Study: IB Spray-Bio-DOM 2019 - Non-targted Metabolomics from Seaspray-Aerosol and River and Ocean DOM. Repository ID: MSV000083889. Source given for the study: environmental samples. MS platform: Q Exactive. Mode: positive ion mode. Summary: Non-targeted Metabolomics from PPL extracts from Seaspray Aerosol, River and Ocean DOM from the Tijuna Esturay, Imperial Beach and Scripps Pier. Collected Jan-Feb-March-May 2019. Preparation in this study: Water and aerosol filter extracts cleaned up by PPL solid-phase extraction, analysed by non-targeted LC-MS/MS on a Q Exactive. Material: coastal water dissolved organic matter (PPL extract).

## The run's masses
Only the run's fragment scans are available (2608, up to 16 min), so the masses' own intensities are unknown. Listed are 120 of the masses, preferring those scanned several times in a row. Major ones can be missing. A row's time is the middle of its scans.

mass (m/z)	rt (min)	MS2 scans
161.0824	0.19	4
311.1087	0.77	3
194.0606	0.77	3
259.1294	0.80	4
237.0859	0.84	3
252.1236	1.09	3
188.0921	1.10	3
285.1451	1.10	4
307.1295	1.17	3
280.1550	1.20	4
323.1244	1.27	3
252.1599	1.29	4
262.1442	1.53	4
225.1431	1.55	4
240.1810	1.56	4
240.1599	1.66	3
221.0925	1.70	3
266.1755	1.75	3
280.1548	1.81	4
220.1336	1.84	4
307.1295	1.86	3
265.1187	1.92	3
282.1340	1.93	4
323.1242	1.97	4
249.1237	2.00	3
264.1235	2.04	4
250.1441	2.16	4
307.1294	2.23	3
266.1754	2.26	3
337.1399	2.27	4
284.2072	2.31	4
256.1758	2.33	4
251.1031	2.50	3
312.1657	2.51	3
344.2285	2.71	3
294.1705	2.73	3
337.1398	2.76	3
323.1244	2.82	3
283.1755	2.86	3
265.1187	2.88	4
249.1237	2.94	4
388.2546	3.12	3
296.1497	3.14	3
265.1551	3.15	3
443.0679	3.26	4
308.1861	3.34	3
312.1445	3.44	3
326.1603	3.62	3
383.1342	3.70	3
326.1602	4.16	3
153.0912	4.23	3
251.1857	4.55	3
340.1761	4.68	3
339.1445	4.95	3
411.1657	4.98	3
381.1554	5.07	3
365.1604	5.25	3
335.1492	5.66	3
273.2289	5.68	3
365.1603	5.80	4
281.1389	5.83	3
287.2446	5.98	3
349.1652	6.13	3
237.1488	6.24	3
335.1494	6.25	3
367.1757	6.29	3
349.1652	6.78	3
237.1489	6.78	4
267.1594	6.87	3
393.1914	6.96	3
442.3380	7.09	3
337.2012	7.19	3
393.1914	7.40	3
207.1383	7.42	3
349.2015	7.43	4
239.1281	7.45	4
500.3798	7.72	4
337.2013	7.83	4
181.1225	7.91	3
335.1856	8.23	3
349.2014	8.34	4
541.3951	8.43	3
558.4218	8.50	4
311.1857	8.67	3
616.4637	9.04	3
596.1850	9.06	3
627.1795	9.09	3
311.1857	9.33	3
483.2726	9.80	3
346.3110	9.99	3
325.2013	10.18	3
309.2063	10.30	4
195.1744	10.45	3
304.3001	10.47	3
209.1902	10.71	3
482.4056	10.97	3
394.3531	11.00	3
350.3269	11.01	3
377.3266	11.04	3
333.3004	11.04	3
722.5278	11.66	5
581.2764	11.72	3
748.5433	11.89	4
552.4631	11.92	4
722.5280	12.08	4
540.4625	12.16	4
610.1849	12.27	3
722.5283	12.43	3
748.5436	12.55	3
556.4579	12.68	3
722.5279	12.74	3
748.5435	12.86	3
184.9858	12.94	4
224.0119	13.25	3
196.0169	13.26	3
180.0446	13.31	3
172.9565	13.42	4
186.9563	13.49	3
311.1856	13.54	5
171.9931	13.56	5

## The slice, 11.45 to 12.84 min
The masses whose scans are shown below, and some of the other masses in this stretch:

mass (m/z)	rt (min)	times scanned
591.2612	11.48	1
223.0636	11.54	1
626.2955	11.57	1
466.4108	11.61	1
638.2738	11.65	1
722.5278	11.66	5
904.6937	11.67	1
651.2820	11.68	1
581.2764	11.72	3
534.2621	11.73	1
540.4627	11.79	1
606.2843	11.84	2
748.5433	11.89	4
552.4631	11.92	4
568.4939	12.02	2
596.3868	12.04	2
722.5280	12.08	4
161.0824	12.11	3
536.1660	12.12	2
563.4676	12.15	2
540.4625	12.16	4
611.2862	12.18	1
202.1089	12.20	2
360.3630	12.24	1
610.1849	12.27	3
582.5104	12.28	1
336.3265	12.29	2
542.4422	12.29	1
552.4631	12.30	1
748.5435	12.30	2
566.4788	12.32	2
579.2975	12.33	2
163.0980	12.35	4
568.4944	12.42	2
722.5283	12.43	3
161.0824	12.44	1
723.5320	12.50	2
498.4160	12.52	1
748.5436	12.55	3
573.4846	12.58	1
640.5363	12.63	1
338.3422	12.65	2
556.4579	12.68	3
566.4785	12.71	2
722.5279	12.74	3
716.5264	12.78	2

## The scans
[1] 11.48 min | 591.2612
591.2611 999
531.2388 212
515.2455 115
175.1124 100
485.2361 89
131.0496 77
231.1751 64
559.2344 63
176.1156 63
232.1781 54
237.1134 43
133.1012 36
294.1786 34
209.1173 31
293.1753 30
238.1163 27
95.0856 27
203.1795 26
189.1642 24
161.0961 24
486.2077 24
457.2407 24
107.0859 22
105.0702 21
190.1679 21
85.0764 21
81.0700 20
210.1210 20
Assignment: Tentative composition C35H35N4O5+.
Peak assignments:
- 591.2611: precursor
- 559.2344: C34H31N4O4+ loss of CH4O
- 531.2388: C33H31N4O3+ loss of C2H4O2
- 515.2455: C33H31N4O2+ loss of C2H4O3
- 486.2077: C33H28NO3+
- 485.2361: C34H31NO2+•
- 293.1753: C17H25O4+
- 231.1751: C16H23O+
- 209.1173: C12H17O3+
- 203.1795: C15H23+
- 189.1642: C14H21+
- 175.1124: C12H15O+
- 161.0961: C11H13O+
- 133.1012: C10H13+
- 131.0496: C9H7O+
- 107.0859: C8H11+
- 105.0702: C8H9+
- 95.0856: C7H11+
- 85.0764: C4H9N2+
- 81.0700: C6H9+

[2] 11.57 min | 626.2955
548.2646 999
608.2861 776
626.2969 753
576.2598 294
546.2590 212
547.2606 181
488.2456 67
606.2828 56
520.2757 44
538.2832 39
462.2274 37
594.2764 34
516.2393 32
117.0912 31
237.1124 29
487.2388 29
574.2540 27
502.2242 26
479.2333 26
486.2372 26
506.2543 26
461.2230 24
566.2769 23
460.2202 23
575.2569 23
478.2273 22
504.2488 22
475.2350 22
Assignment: Formula C33H38F3N5O4 ([M+H]+), rings plus double bonds: 16. No structure assigned.
Peak assignments:
- 626.2969: precursor
- 608.2861: C33H37F3N5O3+ loss of H2O
- 576.2598: C32H33F3N5O2+
- 548.2646: C31H33F3N5O+ loss of C2H6O3
- 547.2606: C30H34FN5O4+•
- 546.2590: C29H35F3N3O4+ loss of C4H4N2

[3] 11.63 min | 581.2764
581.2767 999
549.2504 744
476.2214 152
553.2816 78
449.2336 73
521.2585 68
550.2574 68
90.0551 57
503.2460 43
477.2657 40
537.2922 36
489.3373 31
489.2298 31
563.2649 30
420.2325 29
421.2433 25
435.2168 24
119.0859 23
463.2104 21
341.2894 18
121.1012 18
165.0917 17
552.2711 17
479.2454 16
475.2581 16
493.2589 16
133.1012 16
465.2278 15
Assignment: Likely formula C34H36N4O5 ([M+H]+, ion C34H37N4O5+).
Peak assignments:
- 581.2767: precursor
- 563.2649: C34H35N4O4+ loss of H2O
- 553.2816: C33H37N4O4+ loss of CO
- 549.2504: C33H33N4O4+ loss of CH4O
- 503.2460: C32H31N4O2+ loss of C2H6O3
- 489.2298: C31H29N4O2+ loss of C3H8O3
- 476.2214: C30H28N4O2+•
- 90.0551: C3H8NO2+
Structure candidates for C34H36N4O5 [M+H]+, most likely first:
- C=CC1=C(C)c2cc3nc(c4c5[nH]c(cc6[nH]c(cc1n2)C(C)C6CC)c(C)c5C(=O)OC4=O)C(CCC(=O)OC)C3C: 0.33
- none of these: 0.67

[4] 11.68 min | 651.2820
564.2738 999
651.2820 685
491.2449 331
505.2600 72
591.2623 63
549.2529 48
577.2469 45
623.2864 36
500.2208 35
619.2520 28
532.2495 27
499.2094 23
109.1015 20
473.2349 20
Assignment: Tentative formulas, best first: C37H39N4O7+ 0.09.

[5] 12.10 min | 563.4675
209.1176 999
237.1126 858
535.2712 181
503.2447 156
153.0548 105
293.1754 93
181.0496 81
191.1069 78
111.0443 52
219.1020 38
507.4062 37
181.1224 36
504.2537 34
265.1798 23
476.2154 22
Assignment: Likely formula C35H62O5 ([M+H]+, ion C35H63O5+).
Peak assignments:
- 293.1754: C17H25O4+
- 237.1126: C13H17O4+
- 209.1176: C12H17O3+
- 191.1069: C12H15O2+
- 181.0496: C9H9O4+
- 153.0548: C8H9O3+
- 111.0443: C6H7O2+

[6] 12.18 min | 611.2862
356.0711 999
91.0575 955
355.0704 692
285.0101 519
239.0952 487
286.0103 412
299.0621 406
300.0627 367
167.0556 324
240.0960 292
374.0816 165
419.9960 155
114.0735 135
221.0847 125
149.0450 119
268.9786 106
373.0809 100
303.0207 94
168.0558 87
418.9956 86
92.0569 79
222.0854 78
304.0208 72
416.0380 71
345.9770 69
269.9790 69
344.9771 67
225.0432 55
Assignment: Tentative composition C35H39N4O6+. This scan alone may not settle the call.

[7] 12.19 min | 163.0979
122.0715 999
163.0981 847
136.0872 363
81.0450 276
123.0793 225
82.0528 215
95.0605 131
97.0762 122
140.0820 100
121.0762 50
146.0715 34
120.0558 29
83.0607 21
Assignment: Ion formula C8H11N4+; adduct and structure open.
Peak assignments:
- 163.0981: precursor
- 136.0872: C7H10N3+ loss of HCN
- 123.0793: C6H9N3+•
- 122.0715: C6H8N3+ loss of C2H3N
- 121.0762: C7H9N2+ loss of CH2N2
- 97.0762: C5H9N2+ loss of C3H2N2
- 95.0605: C5H7N2+ loss of C3H4N2
- 81.0450: C4H5N2+ loss of C4H6N2

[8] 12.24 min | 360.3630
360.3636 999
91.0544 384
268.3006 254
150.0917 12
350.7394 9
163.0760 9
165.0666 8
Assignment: Ion formula C25H46N+; adduct and structure open.
Peak assignments:
- 360.3636: precursor
- 268.3006: C18H38N+ loss of C7H8
- 91.0544: C7H7+

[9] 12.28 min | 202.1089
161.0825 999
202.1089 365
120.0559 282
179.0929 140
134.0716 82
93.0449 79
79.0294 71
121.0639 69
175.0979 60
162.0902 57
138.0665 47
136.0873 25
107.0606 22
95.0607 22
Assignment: Ion formula C10H12N5+; adduct and structure open.
Peak assignments:
- 202.1089: precursor
- 175.0979: C9H11N4+ loss of HCN
- 161.0825: C8H9N4+ loss of C2H3N
- 134.0716: C7H8N3+ loss of C3H4N2
- 120.0559: C6H6N3+ loss of C4H6N2
- 93.0449: C5H5N2+
- 79.0294: C4H3N2+

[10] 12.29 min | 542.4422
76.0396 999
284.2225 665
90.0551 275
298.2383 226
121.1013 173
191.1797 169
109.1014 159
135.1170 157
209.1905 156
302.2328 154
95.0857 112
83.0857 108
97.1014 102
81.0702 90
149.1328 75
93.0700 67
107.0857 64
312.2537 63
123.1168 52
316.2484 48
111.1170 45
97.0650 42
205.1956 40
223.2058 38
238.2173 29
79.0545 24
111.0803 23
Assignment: Ion formula C31H60NO6+; adduct and structure open.
Peak assignments:
- 316.2484: C17H34NO4+
- 312.2537: C18H34NO3+
- 302.2328: C16H32NO4+
- 298.2383: C17H32NO3+
- 284.2225: C16H30NO3+
- 209.1905: C14H25O+
- 205.1956: C15H25+
- 191.1797: C14H23+
- 149.1328: C11H17+
- 135.1170: C10H15+
- 123.1168: C9H15+
- 121.1013: C9H13+
- 111.1170: C8H15+
- 109.1014: C8H13+
- 107.0857: C8H11+
- 97.1014: C7H13+
- 97.0650: C6H9O+
- 95.0857: C7H11+
- 93.0700: C7H9+
- 90.0551: C3H8NO2+
- 83.0857: C6H11+
- 81.0702: C6H9+
- 76.0396: C2H6NO2+

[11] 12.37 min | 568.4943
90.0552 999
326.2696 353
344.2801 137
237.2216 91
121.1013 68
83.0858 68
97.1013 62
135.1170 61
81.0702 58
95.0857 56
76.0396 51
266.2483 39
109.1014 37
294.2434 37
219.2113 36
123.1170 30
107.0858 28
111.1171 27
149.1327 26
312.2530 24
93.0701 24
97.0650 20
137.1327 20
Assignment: Ion formula C34H66NO5+; adduct and structure open.
Peak assignments:
- 344.2801: C19H38NO4+
- 326.2696: C19H36NO3+
- 237.2216: C16H29O+
- 135.1170: C10H15+
- 121.1013: C9H13+
- 97.1013: C7H13+
- 95.0857: C7H11+
- 90.0552: C3H8NO2+
- 83.0858: C6H11+
- 81.0702: C6H9+
- 76.0396: C2H6NO2+

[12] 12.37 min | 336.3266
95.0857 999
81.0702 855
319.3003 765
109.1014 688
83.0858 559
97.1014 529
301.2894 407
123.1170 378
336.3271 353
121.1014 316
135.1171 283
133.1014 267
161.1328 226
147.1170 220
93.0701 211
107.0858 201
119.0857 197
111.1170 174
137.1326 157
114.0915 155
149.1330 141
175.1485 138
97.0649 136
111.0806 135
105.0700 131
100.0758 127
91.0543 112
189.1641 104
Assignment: Likely formula C22H41NO ([M+H]+, ion C22H42NO+).
Peak assignments:
- 336.3271: precursor
- 319.3003: C22H39O+ loss of NH3
- 301.2894: C22H37+ loss of H2O + NH3
- 175.1485: C13H19+
- 161.1328: C12H17+
- 149.1330: C11H17+
- 147.1170: C11H15+
- 137.1326: C10H17+
- 135.1171: C10H15+
- 133.1014: C10H13+
- 123.1170: C9H15+
- 121.1014: C9H13+
- 119.0857: C9H11+
- 114.0915: C6H12NO+
- 111.1170: C8H15+
- 111.0806: C7H11O+
- 109.1014: C8H13+
- 107.0858: C8H11+
- 105.0700: C8H9+
- 100.0758: C5H10NO+
- 97.1014: C7H13+
- 97.0649: C6H9O+
- 95.0857: C7H11+
- 93.0701: C7H9+
- 91.0543: C7H7+
- 83.0858: C6H11+
- 81.0702: C6H9+

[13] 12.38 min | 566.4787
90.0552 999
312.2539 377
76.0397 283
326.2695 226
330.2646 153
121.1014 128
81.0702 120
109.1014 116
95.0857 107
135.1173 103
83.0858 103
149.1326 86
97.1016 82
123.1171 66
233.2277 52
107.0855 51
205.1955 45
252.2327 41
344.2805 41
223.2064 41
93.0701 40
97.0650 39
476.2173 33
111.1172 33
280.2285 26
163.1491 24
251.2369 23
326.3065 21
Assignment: Ion formula C34H64NO5+; adduct and structure open. Likely class: Carboxylic acids and derivatives.
Peak assignments:
- 344.2805: C19H38NO4+
- 330.2646: C18H36NO4+
- 326.2695: C19H36NO3+
- 312.2539: C18H34NO3+
- 252.2327: C16H30NO+
- 233.2277: C17H29+
- 223.2064: C15H27O+
- 205.1955: C15H25+
- 149.1326: C11H17+
- 135.1173: C10H15+
- 123.1171: C9H15+
- 121.1014: C9H13+
- 109.1014: C8H13+
- 107.0855: C8H11+
- 97.1016: C7H13+
- 95.0857: C7H11+
- 93.0701: C7H9+
- 90.0552: C3H8NO2+
- 83.0858: C6H11+
- 81.0702: C6H9+
- 76.0397: C2H6NO2+

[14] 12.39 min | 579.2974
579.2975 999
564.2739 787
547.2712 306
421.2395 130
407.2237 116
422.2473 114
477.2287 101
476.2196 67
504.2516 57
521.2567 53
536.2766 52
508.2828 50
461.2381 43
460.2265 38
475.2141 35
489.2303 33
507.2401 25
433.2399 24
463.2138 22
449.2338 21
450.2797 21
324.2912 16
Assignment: Likely formula C35H38N4O4 ([M+H]+, ion C35H39N4O4+). Likely class: Tetrapyrroles and derivatives.
Peak assignments:
- 579.2975: precursor
- 564.2739: C34H36N4O4+•
- 547.2712: C34H35N4O3+ loss of CH4O
- 489.2303: C31H29N4O2+ loss of C4H10O2
- 477.2287: C30H29N4O2+
- 475.2141: C30H27N4O2+
- 421.2395: C28H29N4+
- 407.2237: C27H27N4+
Structure candidates for C35H38N4O4 [M+H]+, most likely first:
- CCC1=C(C)C2=NC1=CC1=C(C)C3=C(O)CC(=C4NC(=C(C)C5=NC(=C2)C(C(C)=O)=C5C)C(C)C4CCC(=O)OC)C3=N1: 0.13
- CCC(O)=C1C2=NC(=C1C)C=C1NC(=C3CC(=O)C4=C(C)C(=CC5=NC(=C2)C(C)=C5CC)N=C34)C(CCC(=O)OC)C1C: 0.06
- none of these: 0.81

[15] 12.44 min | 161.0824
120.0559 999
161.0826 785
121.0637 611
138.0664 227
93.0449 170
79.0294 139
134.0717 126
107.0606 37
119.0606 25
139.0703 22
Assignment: Ion formula C8H9N4+; adduct and structure open.
Peak assignments:
- 161.0826: precursor
- 134.0717: C7H8N3+ loss of HCN
- 121.0637: C6H7N3+•
- 120.0559: C6H6N3+ loss of C2H3N
- 93.0449: C5H5N2+ loss of C3H4N2
- 79.0294: C4H3N2+ loss of C4H6N2

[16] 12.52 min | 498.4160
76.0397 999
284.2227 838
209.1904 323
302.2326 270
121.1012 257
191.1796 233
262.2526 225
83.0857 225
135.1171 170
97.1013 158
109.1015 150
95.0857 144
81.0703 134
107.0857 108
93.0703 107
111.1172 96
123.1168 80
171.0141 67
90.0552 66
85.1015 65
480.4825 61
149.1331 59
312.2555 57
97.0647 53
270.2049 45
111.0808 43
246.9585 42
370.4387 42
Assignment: Likely formula C29H55NO5 ([M+H]+, ion C29H56NO5+).
Peak assignments:
- 302.2326: C16H32NO4+
- 284.2227: C16H30NO3+
- 262.2526: C18H32N+
- 209.1904: C14H25O+
- 191.1796: C14H23+
- 149.1331: C11H17+
- 135.1171: C10H15+
- 123.1168: C9H15+
- 121.1012: C9H13+
- 111.1172: C8H15+
- 111.0808: C7H11O+
- 109.1015: C8H13+
- 107.0857: C8H11+
- 97.1013: C7H13+
- 97.0647: C6H9O+
- 95.0857: C7H11+
- 93.0703: C7H9+
- 90.0552: C3H8NO2+
- 85.1015: C6H13+
- 83.0857: C6H11+
- 81.0703: C6H9+
- 76.0397: C2H6NO2+

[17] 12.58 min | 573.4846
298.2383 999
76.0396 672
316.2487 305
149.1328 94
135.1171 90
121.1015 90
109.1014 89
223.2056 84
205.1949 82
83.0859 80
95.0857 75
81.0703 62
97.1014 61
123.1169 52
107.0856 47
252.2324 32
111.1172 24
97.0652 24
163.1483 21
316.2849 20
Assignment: Ion formula C32H65N2O6+; adduct and structure open. Likely class: Carboxylic acids and derivatives.
Peak assignments:
- 316.2487: C17H34NO4+
- 298.2383: C17H32NO3+
- 223.2056: C15H27O+
- 205.1949: C15H25+
- 149.1328: C11H17+
- 135.1171: C10H15+
- 123.1169: C9H15+
- 121.1015: C9H13+
- 109.1014: C8H13+
- 107.0856: C8H11+
- 97.1014: C7H13+
- 95.0857: C7H11+
- 83.0859: C6H11+
- 81.0703: C6H9+
- 76.0396: C2H6NO2+

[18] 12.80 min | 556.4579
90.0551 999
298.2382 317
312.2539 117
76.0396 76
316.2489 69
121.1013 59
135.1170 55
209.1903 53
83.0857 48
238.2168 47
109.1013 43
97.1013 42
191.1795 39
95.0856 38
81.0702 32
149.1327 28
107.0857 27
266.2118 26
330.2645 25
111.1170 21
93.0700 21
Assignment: Ion formula C32H62NO6+; adduct and structure open.
Peak assignments:
- 316.2489: C17H34NO4+
- 312.2539: C18H34NO3+
- 298.2382: C17H32NO3+
- 238.2168: C15H28NO+
- 209.1903: C14H25O+
- 135.1170: C10H15+
- 121.1013: C9H13+
- 109.1013: C8H13+
- 97.1013: C7H13+
- 90.0551: C3H8NO2+
- 83.0857: C6H11+
- 76.0396: C2H6NO2+

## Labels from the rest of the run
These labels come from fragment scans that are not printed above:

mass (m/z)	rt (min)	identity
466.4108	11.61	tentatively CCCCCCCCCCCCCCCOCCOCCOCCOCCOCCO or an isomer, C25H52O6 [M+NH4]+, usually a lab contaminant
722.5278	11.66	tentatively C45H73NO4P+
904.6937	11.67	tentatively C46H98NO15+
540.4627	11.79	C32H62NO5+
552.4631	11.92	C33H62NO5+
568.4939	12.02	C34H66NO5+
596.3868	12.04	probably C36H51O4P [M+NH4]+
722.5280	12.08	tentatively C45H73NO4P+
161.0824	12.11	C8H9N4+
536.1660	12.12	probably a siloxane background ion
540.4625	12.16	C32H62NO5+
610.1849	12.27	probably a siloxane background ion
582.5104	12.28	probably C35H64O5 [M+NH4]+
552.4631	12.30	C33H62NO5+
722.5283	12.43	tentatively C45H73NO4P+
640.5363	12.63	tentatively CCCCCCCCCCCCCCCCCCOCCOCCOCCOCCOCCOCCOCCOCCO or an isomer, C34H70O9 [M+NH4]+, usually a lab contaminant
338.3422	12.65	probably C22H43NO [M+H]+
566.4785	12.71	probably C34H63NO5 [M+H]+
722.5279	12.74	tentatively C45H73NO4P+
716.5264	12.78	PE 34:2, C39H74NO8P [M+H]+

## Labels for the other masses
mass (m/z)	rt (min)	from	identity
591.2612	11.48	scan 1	tentatively C35H35N4O5+
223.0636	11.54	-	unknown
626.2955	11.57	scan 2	probably C33H38F3N5O4 [M+H]+
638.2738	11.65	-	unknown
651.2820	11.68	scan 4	unknown
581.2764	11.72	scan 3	probably C34H36N4O5 [M+H]+
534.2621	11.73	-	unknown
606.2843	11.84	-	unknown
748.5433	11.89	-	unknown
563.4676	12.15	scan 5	probably C35H62O5 [M+H]+
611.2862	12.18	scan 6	tentatively C35H39N4O6+
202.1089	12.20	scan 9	C10H12N5+
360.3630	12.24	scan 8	C25H46N+
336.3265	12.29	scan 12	probably C22H41NO [M+H]+
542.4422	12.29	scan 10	C31H60NO6+
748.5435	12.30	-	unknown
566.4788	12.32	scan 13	C34H64NO5+
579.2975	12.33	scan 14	probably C35H38N4O4 [M+H]+
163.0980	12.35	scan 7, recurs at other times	C8H11N4+ (perhaps background, or a peak's tail)
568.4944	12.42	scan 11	C34H66NO5+
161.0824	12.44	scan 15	C8H9N4+
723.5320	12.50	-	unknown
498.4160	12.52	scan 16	probably C29H55NO5 [M+H]+
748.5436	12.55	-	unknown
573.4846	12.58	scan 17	C32H65N2O6+
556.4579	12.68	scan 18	C32H62NO6+